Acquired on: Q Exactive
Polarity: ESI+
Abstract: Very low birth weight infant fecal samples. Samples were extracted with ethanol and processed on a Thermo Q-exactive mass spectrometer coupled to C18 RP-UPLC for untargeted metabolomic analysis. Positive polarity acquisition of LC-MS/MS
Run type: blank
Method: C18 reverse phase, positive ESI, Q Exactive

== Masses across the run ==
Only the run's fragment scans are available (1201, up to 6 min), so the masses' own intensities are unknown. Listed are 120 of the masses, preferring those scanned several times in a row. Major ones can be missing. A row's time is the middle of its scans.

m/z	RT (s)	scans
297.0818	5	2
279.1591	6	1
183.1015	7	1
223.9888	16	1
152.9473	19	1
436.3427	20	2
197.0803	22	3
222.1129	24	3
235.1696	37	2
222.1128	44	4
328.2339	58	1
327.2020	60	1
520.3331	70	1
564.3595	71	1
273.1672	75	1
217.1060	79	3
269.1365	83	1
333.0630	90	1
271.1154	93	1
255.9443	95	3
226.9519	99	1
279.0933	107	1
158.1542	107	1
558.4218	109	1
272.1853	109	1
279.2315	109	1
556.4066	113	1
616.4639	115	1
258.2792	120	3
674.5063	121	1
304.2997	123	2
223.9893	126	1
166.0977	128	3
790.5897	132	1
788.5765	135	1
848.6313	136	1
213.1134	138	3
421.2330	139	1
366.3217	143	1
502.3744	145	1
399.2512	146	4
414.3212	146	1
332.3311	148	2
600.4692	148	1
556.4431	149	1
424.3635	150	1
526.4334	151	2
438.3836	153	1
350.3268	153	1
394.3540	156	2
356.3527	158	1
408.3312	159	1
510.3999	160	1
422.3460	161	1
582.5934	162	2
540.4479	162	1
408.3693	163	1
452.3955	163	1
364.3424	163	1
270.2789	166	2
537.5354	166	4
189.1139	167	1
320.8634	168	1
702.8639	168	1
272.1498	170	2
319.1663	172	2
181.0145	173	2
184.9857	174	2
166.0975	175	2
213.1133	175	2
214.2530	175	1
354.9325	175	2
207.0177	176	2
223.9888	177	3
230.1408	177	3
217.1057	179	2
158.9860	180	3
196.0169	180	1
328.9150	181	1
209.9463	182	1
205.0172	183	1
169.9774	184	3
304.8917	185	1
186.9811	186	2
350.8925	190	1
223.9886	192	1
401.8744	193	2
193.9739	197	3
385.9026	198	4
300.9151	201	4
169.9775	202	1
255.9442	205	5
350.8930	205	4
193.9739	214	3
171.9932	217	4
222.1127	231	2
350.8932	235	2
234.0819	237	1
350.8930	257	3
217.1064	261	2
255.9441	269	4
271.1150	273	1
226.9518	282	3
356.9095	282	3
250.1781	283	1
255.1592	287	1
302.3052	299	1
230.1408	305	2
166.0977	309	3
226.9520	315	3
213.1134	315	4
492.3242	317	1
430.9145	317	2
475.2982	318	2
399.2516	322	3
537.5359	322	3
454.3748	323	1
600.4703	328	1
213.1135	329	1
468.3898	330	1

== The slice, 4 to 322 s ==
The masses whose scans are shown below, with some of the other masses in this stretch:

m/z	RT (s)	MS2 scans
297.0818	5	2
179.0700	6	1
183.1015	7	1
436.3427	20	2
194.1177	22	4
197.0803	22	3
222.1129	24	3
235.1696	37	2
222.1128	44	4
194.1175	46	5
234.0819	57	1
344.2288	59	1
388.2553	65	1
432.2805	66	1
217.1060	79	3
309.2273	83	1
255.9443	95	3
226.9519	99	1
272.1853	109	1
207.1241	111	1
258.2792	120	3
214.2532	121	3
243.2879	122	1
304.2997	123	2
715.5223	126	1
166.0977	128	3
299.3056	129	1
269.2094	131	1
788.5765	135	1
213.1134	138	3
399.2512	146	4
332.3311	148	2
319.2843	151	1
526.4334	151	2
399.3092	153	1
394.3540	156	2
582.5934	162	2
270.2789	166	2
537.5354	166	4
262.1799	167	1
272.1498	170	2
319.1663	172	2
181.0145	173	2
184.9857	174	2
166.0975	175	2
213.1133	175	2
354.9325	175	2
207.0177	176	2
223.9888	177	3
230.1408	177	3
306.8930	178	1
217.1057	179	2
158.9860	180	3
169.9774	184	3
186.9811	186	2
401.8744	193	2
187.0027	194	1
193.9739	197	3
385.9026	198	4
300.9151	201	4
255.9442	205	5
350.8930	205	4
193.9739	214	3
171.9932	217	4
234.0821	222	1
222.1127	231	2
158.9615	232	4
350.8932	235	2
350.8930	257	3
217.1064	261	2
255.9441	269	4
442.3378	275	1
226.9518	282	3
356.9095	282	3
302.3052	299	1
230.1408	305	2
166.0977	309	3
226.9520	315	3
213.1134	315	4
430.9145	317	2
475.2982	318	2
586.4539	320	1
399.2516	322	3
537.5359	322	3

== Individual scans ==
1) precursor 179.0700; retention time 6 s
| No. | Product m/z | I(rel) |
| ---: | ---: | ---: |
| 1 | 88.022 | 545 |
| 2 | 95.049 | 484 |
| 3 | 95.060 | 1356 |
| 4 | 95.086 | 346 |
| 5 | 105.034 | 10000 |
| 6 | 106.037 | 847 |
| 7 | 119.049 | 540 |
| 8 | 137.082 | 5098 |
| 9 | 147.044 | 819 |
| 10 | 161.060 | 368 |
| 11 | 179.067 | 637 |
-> The ion is C10H11O3+.
Fragment ions:
95.049: C6H7O+ (loss of C4H4O2)
105.034: C7H5O+ (loss of C3H6O2)
119.049: C8H7O+ (loss of C2H4O2)
147.044: C9H7O2+ (loss of CH4O)

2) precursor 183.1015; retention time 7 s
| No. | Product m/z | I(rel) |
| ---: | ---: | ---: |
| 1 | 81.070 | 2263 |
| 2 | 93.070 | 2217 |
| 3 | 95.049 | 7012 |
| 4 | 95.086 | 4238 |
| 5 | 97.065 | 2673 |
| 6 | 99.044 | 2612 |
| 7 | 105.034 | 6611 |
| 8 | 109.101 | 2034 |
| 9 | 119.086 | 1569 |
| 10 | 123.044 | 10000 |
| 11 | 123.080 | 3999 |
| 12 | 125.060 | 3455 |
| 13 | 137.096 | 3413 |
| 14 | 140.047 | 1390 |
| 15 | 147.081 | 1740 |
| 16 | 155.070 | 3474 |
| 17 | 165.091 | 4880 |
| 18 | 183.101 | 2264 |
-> The ion is C10H15O3+.
Fragment ions:
81.070: C6H9+ (loss of C4H6O3)
93.070: C7H9+ (loss of C3H6O3)
95.049: C6H7O+ (loss of C4H8O2)
95.086: C7H11+ (loss of C3H4O3)
97.065: C6H9O+ (loss of C4H6O2)
99.044: C5H7O2+ (loss of C5H8O)
105.034: C7H5O+
109.101: C8H13+ (loss of C2H2O3)
119.086: C9H11+ (loss of CH2O2 + H2O)
123.044: C7H7O2+ (loss of C3H8O)
123.080: C8H11O+ (loss of C2H4O2)
125.060: C7H9O2+ (loss of C3H6O)
137.096: C9H13O+ (loss of CH2O2)
140.047: C7H8O3+•
147.081: C10H11O+ (loss of 2 H2O)
155.070: C8H11O3+ (loss of C2H4)
165.091: C10H13O2+ (loss of H2O)
183.101: C10H15O3+ (precursor)

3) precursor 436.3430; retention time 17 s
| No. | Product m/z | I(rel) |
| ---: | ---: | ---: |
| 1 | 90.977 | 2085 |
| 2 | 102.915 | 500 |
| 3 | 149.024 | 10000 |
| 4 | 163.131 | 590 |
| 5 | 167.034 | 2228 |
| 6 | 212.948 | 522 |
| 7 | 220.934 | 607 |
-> Likely formula C26H42O4 ([M+NH4]+, ion C26H46NO4+). Class: Benzene and substituted derivatives.
Fragment ions:
149.024: C8H5O3+
167.034: C8H7O4+

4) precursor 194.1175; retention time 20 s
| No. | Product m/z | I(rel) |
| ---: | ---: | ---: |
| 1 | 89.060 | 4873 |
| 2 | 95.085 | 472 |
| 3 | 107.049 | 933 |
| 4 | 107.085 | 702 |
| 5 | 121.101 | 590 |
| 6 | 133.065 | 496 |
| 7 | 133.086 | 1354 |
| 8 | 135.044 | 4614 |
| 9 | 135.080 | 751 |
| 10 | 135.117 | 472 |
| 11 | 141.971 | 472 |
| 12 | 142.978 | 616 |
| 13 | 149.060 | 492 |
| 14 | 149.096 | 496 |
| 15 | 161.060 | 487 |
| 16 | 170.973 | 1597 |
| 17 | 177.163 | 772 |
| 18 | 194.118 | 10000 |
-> The ion is C11H16NO2+.
Fragment ions:
95.085: C7H11+ (loss of C4H5NO2)
107.049: C7H7O+ (loss of C4H9NO)
107.085: C8H11+ (loss of C3H5NO2)
121.101: C9H13+ (loss of C2H3NO2)
133.065: C9H9O+ (loss of C2H7NO)
135.044: C8H7O2+ (loss of C3H9N)
135.080: C9H11O+ (loss of C2H5NO)
135.117: C10H15+ (loss of CHNO2)
149.060: C9H9O2+ (loss of C2H7N)
149.096: C10H13O+ (loss of CH3NO)
194.118: C11H16NO2+ (precursor)

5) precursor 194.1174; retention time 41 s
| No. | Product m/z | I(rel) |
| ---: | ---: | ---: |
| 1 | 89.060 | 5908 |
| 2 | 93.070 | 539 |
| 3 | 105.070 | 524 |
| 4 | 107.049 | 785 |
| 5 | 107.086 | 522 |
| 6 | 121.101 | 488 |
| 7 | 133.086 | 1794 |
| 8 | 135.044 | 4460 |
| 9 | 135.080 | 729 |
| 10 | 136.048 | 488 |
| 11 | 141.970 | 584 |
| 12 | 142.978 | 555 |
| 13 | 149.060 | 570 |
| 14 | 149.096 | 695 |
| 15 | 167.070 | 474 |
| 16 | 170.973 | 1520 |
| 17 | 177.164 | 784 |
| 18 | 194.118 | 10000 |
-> The ion is C11H16NO2+.
Fragment ions:
93.070: C7H9+ (loss of C4H7NO2)
105.070: C8H9+ (loss of C3H7NO2)
107.049: C7H7O+ (loss of C4H9NO)
107.086: C8H11+ (loss of C3H5NO2)
121.101: C9H13+ (loss of C2H3NO2)
135.044: C8H7O2+ (loss of C3H9N)
135.080: C9H11O+ (loss of C2H5NO)
149.060: C9H9O2+ (loss of C2H7N)
149.096: C10H13O+ (loss of CH3NO)
194.118: C11H16NO2+ (precursor)

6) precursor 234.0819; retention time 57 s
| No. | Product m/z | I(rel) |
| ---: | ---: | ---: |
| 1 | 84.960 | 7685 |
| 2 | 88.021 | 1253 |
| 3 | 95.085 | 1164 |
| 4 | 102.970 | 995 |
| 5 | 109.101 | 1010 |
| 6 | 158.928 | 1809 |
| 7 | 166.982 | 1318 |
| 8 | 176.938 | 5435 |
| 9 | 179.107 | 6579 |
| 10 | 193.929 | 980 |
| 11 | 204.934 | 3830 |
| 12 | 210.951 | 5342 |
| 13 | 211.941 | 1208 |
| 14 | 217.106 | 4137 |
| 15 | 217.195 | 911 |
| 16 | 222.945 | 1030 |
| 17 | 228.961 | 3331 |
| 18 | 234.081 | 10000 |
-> No confident formula. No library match.

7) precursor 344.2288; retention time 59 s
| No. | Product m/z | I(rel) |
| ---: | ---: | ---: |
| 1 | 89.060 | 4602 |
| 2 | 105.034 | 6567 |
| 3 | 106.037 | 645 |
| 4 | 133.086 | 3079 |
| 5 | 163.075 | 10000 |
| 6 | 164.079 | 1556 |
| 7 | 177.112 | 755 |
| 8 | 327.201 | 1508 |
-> [M+NH4]+ of C14H30O8: heptaethylene glycol, OCCOCCOCCOCCOCCOCCOCCO, or an isomer much like it. Class: Organooxygen compounds.
Fragment ions:
89.060: C4H9O2+
105.034: C7H5O+
133.086: C6H13O3+
163.075: C10H11O2+
177.112: C8H17O4+
327.201: C14H31O8+ (loss of NH3)
Structure candidates for C14H30O8 [M+NH4]+, most likely first:
0.44 heptaethylene glycol, OCCOCCOCCOCCOCCOCCOCCO
0.56 other

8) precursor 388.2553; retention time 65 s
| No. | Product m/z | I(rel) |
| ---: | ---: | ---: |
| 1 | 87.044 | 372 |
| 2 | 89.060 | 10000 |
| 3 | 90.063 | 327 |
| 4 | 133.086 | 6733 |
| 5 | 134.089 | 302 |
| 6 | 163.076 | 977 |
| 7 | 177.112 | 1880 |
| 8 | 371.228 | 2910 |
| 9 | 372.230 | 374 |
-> [M+NH4]+ of C16H34O9: Octaethylene glycol, OCCOCCOCCOCCOCCOCCOCCOCCO, or an isomer much like it. Class: Organooxygen compounds.
Fragment ions:
89.060: C4H9O2+
133.086: C6H13O3+
163.076: C10H11O2+
177.112: C8H17O4+
371.228: C16H35O9+ (loss of NH3)
Structure candidates for C16H34O9 [M+NH4]+, most likely first:
0.45 Octaethylene glycol, OCCOCCOCCOCCOCCOCCOCCOCCO
0.55 other

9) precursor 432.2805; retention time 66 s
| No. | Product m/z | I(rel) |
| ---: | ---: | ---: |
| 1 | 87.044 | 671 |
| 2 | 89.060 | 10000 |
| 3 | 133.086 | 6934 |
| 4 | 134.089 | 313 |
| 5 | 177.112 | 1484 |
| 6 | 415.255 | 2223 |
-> [M+NH4]+ of C18H38O10: Nonaethylene glycol, OCCOCCOCCOCCOCCOCCOCCOCCOCCO, or an isomer much like it. Class: Organooxygen compounds.
Fragment ions:
87.044: C4H7O2+
89.060: C4H9O2+
133.086: C6H13O3+
177.112: C8H17O4+
415.255: C18H39O10+ (loss of NH3)
Structure candidates for C18H38O10 [M+NH4]+, most likely first:
0.44 Nonaethylene glycol, OCCOCCOCCOCCOCCOCCOCCOCCOCCO
0.56 other

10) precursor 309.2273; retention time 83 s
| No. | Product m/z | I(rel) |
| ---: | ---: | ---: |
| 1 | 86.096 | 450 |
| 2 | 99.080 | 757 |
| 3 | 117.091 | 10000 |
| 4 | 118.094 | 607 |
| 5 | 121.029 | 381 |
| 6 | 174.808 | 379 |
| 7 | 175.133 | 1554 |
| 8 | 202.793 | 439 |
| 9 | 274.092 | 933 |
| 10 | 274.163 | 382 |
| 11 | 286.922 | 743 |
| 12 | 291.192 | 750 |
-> Likely formula C15H32O6 ([M+H]+, ion C15H33O6+). A better scan would help confirm this.
Fragment ions:
99.080: C6H11O+
117.091: C6H13O2+ (loss of C9H20O4)
175.133: C9H19O3+ (loss of C6H14O3)
Structure candidates for C15H32O6 [M+H]+, most likely first:
0.24 PPG (5), CC(O)COC(C)COC(C)COC(C)COC(C)CO
0.05 OCCCOCCCOCCCOCCCOCCCO
0.05 CC(O)COCC(C)OC(C)COCC(C)OC(C)CO
0.03 COC(C)COCC(C)OCCOC(C)COCC(C)O
0.63 other

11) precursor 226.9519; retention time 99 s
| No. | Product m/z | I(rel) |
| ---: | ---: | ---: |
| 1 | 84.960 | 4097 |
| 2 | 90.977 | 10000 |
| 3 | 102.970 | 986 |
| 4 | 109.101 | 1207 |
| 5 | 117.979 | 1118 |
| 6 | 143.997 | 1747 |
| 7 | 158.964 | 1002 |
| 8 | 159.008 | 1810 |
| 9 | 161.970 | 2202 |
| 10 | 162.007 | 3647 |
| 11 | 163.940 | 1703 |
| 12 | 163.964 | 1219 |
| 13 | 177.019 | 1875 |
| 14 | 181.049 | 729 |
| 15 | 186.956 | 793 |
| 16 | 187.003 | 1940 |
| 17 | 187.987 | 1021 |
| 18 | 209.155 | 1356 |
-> Likely salt cluster ion.

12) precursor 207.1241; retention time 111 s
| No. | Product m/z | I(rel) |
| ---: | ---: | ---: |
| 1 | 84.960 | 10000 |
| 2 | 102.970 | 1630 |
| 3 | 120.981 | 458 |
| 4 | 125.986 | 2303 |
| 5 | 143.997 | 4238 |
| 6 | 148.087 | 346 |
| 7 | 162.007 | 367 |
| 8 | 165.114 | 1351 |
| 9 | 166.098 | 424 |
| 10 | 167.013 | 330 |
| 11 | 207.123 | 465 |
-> Tentative composition C10H15N4O+. This spectrum alone may not be enough to confirm it. Much of the strong signal is not assigned to this ion.

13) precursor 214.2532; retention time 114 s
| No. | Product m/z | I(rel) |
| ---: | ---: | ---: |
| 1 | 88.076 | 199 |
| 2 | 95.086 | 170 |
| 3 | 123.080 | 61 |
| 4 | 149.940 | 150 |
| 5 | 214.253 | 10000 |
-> Tentative composition C14H32N+.

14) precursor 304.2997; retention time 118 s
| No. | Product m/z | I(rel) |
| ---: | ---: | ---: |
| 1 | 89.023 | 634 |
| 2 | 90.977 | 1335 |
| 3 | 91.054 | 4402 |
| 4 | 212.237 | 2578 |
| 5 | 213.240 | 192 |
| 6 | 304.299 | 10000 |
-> Tentatively Benzododecinium, CCCCCCCCCCCC[N+](C)(C)Cc1ccccc1 or a related isomer (C21H38N, [M]+). This spectrum alone may not be enough to confirm it.
Fragment ions:
91.054: C7H7+
212.237: C14H30N+ (loss of C7H8)
304.299: C21H38N+ (precursor)

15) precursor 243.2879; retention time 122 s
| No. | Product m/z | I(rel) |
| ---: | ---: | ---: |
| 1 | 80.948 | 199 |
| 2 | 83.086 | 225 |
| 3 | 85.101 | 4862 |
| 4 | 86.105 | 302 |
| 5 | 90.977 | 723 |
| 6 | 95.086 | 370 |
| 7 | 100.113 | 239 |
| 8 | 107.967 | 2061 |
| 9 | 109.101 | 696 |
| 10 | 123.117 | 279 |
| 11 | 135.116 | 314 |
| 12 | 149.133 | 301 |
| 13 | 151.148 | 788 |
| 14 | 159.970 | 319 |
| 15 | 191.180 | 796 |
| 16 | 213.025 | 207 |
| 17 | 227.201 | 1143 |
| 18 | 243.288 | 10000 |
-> Tentative composition C16H36N+. The selected precursor is its M+1 isotope peak.

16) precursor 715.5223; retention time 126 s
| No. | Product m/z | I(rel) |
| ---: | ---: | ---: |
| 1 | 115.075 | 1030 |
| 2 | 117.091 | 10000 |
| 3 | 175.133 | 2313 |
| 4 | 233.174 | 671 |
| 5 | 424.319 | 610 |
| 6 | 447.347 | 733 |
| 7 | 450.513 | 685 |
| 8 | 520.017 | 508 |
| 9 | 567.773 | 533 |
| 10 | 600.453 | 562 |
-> Tentatively PPG (12), CC(O)COC(C)COC(C)COC(C)COC(C)COC(C)COC(C)COC(C)COC(C)COC(C)COC(C)COC(C)CO (C36H74O13, [M+H]+). Class: Organooxygen compounds.
Fragment ions:
115.075: C6H11O2+
117.091: C6H13O2+
175.133: C9H19O3+
233.174: C12H25O4+
Structure candidates for C36H74O13 [M+H]+, most likely first:
0.67 PPG (12), CC(O)COC(C)COC(C)COC(C)COC(C)COC(C)COC(C)COC(C)COC(C)COC(C)COC(C)COC(C)CO
0.33 other

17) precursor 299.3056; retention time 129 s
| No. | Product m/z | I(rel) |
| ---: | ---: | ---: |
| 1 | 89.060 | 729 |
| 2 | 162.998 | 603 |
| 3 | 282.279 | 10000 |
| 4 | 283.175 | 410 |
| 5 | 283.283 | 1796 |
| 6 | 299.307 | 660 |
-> Likely formula C18H38N2O ([M+H]+, ion C18H39N2O+).
Fragment ions:
282.279: C18H36NO+ (loss of NH3)
299.307: C18H39N2O+ (precursor)
Structure candidates for C18H38N2O [M+H]+, most likely first:
0.15 N-(2-aminoethyl)hexadecanamide, CCCCCCCCCCCCCCCC(=O)NCCN
0.08 CCCCCCCCCCCCCCC(=O)NCCCN (in silico)
0.77 other

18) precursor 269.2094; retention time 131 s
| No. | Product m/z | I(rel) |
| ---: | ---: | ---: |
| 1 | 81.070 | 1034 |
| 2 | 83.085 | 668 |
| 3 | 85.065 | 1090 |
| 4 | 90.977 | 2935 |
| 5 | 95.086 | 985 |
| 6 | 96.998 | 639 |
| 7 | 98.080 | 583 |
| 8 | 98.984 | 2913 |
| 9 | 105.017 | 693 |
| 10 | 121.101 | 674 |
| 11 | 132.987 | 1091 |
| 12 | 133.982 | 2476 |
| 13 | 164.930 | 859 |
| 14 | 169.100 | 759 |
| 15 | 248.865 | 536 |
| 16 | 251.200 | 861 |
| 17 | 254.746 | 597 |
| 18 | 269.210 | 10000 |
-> Likely inorganic or metal-containing ion. A better scan would help confirm this.

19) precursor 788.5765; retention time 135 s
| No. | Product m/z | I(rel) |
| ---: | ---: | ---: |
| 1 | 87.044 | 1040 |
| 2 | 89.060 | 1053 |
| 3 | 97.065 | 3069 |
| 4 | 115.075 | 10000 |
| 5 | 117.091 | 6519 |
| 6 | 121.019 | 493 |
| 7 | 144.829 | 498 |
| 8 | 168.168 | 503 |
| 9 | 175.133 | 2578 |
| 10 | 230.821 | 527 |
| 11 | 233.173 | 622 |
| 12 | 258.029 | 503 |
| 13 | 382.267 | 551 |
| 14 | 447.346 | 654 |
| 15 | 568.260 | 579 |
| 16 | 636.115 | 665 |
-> Tentative composition C39H82NO14+.
Fragment ions:
87.044: C4H7O2+
89.060: C4H9O2+
97.065: C6H9O+
115.075: C6H11O2+
117.091: C6H13O2+
175.133: C9H19O3+
Structure candidates for C39H78O14 [M+NH4]+, most likely first:
0.16 CC(O)COC(C)COC(C)COC(C)COC(C)COC(C)COC(C)COC(C)COC(C)COC(C)COC(C)COC(C)COCC1CO1 (in silico)
0.84 other

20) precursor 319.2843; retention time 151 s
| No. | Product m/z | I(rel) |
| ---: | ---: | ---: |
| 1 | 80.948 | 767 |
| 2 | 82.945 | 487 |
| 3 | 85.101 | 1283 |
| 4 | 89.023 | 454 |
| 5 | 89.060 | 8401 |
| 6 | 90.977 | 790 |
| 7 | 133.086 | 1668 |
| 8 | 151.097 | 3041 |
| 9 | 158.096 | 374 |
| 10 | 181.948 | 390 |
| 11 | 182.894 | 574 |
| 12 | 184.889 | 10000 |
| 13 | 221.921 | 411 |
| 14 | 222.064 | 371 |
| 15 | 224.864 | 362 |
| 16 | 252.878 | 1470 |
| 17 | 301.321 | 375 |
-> The ion is C18H39O4+. Class: Organooxygen compounds.
Fragment ions:
85.101: C6H13+
89.023: C3H5O3+
151.097: C6H15O4+ (loss of C12H24)

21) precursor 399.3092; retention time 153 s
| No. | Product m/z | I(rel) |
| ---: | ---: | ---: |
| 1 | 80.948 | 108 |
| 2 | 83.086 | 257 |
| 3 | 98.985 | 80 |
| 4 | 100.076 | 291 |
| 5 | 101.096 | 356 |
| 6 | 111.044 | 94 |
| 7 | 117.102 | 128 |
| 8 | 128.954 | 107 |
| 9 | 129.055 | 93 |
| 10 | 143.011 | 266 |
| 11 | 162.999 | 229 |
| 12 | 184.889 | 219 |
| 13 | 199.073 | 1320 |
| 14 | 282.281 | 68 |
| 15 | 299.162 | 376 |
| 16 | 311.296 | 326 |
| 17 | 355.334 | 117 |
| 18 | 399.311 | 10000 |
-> The ion is C21H44NaO5+. Another ion of the same compound would help confirm this.

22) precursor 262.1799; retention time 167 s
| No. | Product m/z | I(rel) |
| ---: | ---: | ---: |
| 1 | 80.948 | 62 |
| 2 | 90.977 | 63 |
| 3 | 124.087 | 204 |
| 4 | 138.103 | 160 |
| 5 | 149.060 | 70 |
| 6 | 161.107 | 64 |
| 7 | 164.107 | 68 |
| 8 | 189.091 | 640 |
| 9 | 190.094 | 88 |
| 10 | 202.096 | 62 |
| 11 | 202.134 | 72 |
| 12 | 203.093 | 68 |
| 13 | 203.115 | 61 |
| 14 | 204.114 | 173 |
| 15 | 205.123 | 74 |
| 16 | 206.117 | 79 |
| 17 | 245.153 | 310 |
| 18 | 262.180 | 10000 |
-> Likely formula C16H23NO2 ([M+H]+, ion C16H24NO2+).
Fragment ions:
149.060: C9H9O2+ (loss of C7H15N)
164.107: C10H14NO+ (loss of C6H10O)
189.091: C12H13O2+ (loss of C4H11N)
202.134: C14H18O+•
204.114: C13H16O2+•
205.123: C13H17O2+ (loss of C3H7N)
206.117: C12H16NO2+ (loss of C4H8)
245.153: C16H21O2+ (loss of NH3)
262.180: C16H24NO2+ (precursor)

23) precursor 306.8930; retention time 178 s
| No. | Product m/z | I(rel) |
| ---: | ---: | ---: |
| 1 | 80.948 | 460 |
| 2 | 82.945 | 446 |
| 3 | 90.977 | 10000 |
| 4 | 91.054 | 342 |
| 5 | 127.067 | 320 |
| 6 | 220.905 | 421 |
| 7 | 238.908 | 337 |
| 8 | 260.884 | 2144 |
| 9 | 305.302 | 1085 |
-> Likely inorganic or metal-containing ion.

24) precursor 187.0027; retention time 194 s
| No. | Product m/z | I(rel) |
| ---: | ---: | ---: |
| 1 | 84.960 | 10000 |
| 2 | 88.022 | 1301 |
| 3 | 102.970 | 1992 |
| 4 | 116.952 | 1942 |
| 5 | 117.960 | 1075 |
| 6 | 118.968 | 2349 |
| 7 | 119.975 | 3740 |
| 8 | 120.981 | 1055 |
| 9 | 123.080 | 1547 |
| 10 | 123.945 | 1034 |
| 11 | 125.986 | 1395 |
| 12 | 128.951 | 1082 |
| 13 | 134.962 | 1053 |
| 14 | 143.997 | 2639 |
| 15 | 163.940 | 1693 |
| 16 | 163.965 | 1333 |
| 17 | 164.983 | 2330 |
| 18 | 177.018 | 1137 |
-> Likely inorganic or metal-containing ion.

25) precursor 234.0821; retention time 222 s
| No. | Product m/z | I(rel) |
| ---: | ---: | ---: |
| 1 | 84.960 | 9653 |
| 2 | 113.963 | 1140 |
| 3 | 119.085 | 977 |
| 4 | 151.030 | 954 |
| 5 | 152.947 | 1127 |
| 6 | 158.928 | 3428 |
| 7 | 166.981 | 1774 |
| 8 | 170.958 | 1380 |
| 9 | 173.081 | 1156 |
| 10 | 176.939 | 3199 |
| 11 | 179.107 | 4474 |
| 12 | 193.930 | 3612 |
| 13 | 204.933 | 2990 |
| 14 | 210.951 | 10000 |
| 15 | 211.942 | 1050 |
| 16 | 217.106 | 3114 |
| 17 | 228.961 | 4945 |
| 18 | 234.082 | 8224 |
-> No confident formula. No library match.

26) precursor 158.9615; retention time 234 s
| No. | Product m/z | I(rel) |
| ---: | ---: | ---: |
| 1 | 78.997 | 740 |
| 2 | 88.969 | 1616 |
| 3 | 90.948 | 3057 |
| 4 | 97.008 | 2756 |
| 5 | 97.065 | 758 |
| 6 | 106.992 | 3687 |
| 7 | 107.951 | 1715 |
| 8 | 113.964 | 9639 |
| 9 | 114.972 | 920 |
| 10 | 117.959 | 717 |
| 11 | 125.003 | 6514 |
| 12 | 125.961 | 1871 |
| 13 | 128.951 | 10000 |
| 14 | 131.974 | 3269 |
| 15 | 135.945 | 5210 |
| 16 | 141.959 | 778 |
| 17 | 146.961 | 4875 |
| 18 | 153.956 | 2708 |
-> Likely salt cluster ion.

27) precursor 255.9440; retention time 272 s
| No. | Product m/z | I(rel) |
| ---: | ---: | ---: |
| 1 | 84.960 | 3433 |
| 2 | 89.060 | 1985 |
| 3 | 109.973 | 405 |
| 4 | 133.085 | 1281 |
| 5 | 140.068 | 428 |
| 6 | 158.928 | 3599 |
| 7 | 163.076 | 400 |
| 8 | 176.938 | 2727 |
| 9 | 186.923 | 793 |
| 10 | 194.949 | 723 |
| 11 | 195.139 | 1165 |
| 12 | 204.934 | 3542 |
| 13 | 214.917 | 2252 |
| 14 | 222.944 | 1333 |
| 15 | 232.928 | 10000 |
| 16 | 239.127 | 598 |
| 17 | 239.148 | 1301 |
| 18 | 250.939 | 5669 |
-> Likely inorganic or metal-containing ion.

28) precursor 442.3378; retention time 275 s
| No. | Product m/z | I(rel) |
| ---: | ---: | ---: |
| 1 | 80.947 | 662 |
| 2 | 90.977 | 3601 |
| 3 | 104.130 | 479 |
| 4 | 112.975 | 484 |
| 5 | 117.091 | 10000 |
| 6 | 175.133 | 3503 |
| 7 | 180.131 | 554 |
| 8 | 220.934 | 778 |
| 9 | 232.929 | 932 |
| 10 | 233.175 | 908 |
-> Tentatively PPG (7), CC(O)COC(C)COC(C)COC(C)COC(C)COC(C)COC(C)CO (C21H44O8, [M+NH4]+). Class: Organooxygen compounds. A better scan would help confirm this.
Fragment ions:
117.091: C6H13O2+
175.133: C9H19O3+
233.175: C12H25O4+
Structure candidates for C21H44O8 [M+NH4]+, most likely first:
0.69 PPG (7), CC(O)COC(C)COC(C)COC(C)COC(C)COC(C)COC(C)CO
0.04 CC(O)COCC(C)OCC(C)OCC(C)OCC(C)OCC(C)OCC(C)O
0.27 other

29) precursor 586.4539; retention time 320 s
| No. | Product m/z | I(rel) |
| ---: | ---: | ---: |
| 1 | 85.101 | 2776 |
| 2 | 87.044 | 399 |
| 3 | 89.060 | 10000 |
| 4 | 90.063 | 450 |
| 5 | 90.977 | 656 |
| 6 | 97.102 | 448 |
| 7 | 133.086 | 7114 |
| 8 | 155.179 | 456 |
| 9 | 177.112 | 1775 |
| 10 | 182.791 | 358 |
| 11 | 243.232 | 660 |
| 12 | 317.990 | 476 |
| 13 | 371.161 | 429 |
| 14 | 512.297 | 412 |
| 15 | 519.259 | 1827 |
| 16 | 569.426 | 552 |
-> Tentatively CCCCCCCCCCCOCCOCCOCCOCCOCCOCCOCCOCCOCCO or a related isomer (C29H60O10, [M+NH4]+). Class: Organooxygen compounds.
Fragment ions:
85.101: C6H13+
89.060: C4H9O2+
97.102: C7H13+
133.086: C6H13O3+
155.179: C11H23+
177.112: C8H17O4+
243.232: C15H31O2+
569.426: C29H61O10+ (loss of NH3)
Structure candidates for C29H60O10 [M+NH4]+, most likely first:
0.40 CCCCCCCCCCCOCCOCCOCCOCCOCCOCCOCCOCCOCCO
0.60 other

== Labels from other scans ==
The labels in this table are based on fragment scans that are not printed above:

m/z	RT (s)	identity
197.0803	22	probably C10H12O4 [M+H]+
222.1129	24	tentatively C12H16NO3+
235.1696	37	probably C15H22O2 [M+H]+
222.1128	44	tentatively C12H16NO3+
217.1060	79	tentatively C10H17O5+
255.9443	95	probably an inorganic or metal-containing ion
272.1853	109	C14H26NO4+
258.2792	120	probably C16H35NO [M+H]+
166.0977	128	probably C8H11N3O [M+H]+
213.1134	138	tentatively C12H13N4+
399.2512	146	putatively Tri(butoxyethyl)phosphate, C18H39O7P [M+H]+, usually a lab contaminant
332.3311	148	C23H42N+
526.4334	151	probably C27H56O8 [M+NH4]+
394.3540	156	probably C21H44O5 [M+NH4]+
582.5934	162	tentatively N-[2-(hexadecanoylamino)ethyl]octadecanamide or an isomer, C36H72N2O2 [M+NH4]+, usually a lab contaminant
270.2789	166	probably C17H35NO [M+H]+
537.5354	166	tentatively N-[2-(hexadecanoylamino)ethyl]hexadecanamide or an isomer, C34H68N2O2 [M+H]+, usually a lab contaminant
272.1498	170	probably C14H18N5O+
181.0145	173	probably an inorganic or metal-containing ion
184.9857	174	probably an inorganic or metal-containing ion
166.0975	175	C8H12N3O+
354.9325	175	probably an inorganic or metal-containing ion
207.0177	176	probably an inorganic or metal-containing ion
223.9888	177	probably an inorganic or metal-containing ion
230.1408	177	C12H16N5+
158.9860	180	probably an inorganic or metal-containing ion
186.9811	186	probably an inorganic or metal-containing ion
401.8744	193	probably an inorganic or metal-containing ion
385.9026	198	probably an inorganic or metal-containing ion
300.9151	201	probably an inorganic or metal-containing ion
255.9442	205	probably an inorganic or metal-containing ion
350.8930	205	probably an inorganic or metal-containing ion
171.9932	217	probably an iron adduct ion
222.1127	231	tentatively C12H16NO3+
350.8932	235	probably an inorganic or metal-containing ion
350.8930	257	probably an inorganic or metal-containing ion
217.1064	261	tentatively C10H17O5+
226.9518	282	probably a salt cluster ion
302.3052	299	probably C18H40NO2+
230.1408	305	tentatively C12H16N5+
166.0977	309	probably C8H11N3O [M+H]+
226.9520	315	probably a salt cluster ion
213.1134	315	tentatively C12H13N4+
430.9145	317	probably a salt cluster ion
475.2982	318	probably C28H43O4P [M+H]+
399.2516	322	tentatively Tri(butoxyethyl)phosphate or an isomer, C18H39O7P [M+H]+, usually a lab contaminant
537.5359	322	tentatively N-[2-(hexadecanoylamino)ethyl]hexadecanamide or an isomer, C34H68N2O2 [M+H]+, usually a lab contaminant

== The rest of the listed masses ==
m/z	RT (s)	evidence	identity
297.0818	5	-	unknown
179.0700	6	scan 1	C10H11O3+
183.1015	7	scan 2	C10H15O3+
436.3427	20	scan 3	probably C26H42O4 [M+NH4]+
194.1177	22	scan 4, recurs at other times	C11H16NO2+ (perhaps background, or a peak's tail)
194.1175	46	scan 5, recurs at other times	C11H16NO2+ (perhaps background, or a peak's tail)
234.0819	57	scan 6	unknown
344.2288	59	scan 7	heptaethylene glycol or an isomer, C14H30O8 [M+NH4]+, usually a lab contaminant
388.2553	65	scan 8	Octaethylene glycol or an isomer, C16H34O9 [M+NH4]+, usually a lab contaminant
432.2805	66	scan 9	Nonaethylene glycol or an isomer, C18H38O10 [M+NH4]+, usually a lab contaminant
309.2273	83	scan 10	probably C15H32O6 [M+H]+
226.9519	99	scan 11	probably a salt cluster ion
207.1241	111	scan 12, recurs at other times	tentatively C10H15N4O+ (the spectrum may be mixed) (perhaps background, or a peak's tail)
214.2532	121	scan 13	tentatively C14H32N+
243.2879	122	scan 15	perhaps an isotope peak of C16H36N+
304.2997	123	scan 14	tentatively Benzododecinium or an isomer, C21H38N [M]+, usually a lab contaminant
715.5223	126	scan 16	tentatively PPG (12), C36H74O13 [M+H]+, usually a lab contaminant
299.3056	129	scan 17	probably C18H38N2O [M+H]+
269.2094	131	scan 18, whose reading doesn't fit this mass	unknown
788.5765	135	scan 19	tentatively C39H82NO14+
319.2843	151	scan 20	C18H39O4+
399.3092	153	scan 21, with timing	probably [M+Na]+ of the molecule that gives 394.3540 (C21H44O5)
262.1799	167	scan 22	probably C16H23NO2 [M+H]+
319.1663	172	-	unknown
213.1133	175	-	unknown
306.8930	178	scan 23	probably an inorganic or metal-containing ion
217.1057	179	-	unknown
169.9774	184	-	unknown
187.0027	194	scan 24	probably an inorganic or metal-containing ion
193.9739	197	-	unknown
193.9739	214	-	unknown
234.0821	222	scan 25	unknown
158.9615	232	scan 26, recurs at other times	probably a salt cluster ion (perhaps background, or a peak's tail)
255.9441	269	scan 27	probably an inorganic or metal-containing ion
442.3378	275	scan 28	tentatively PPG (7), C21H44O8 [M+NH4]+, usually a lab contaminant
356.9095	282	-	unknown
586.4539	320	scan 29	tentatively CCCCCCCCCCCOCCOCCOCCOCCOCCOCCOCCOCCOCCO or an isomer, C29H60O10 [M+NH4]+, usually a lab contaminant

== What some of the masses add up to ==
- At 156 s, 2 masses probably come from one molecule, C21H44O5: 394.3540 [M+NH4]+ and 399.3092 [M+Na]+.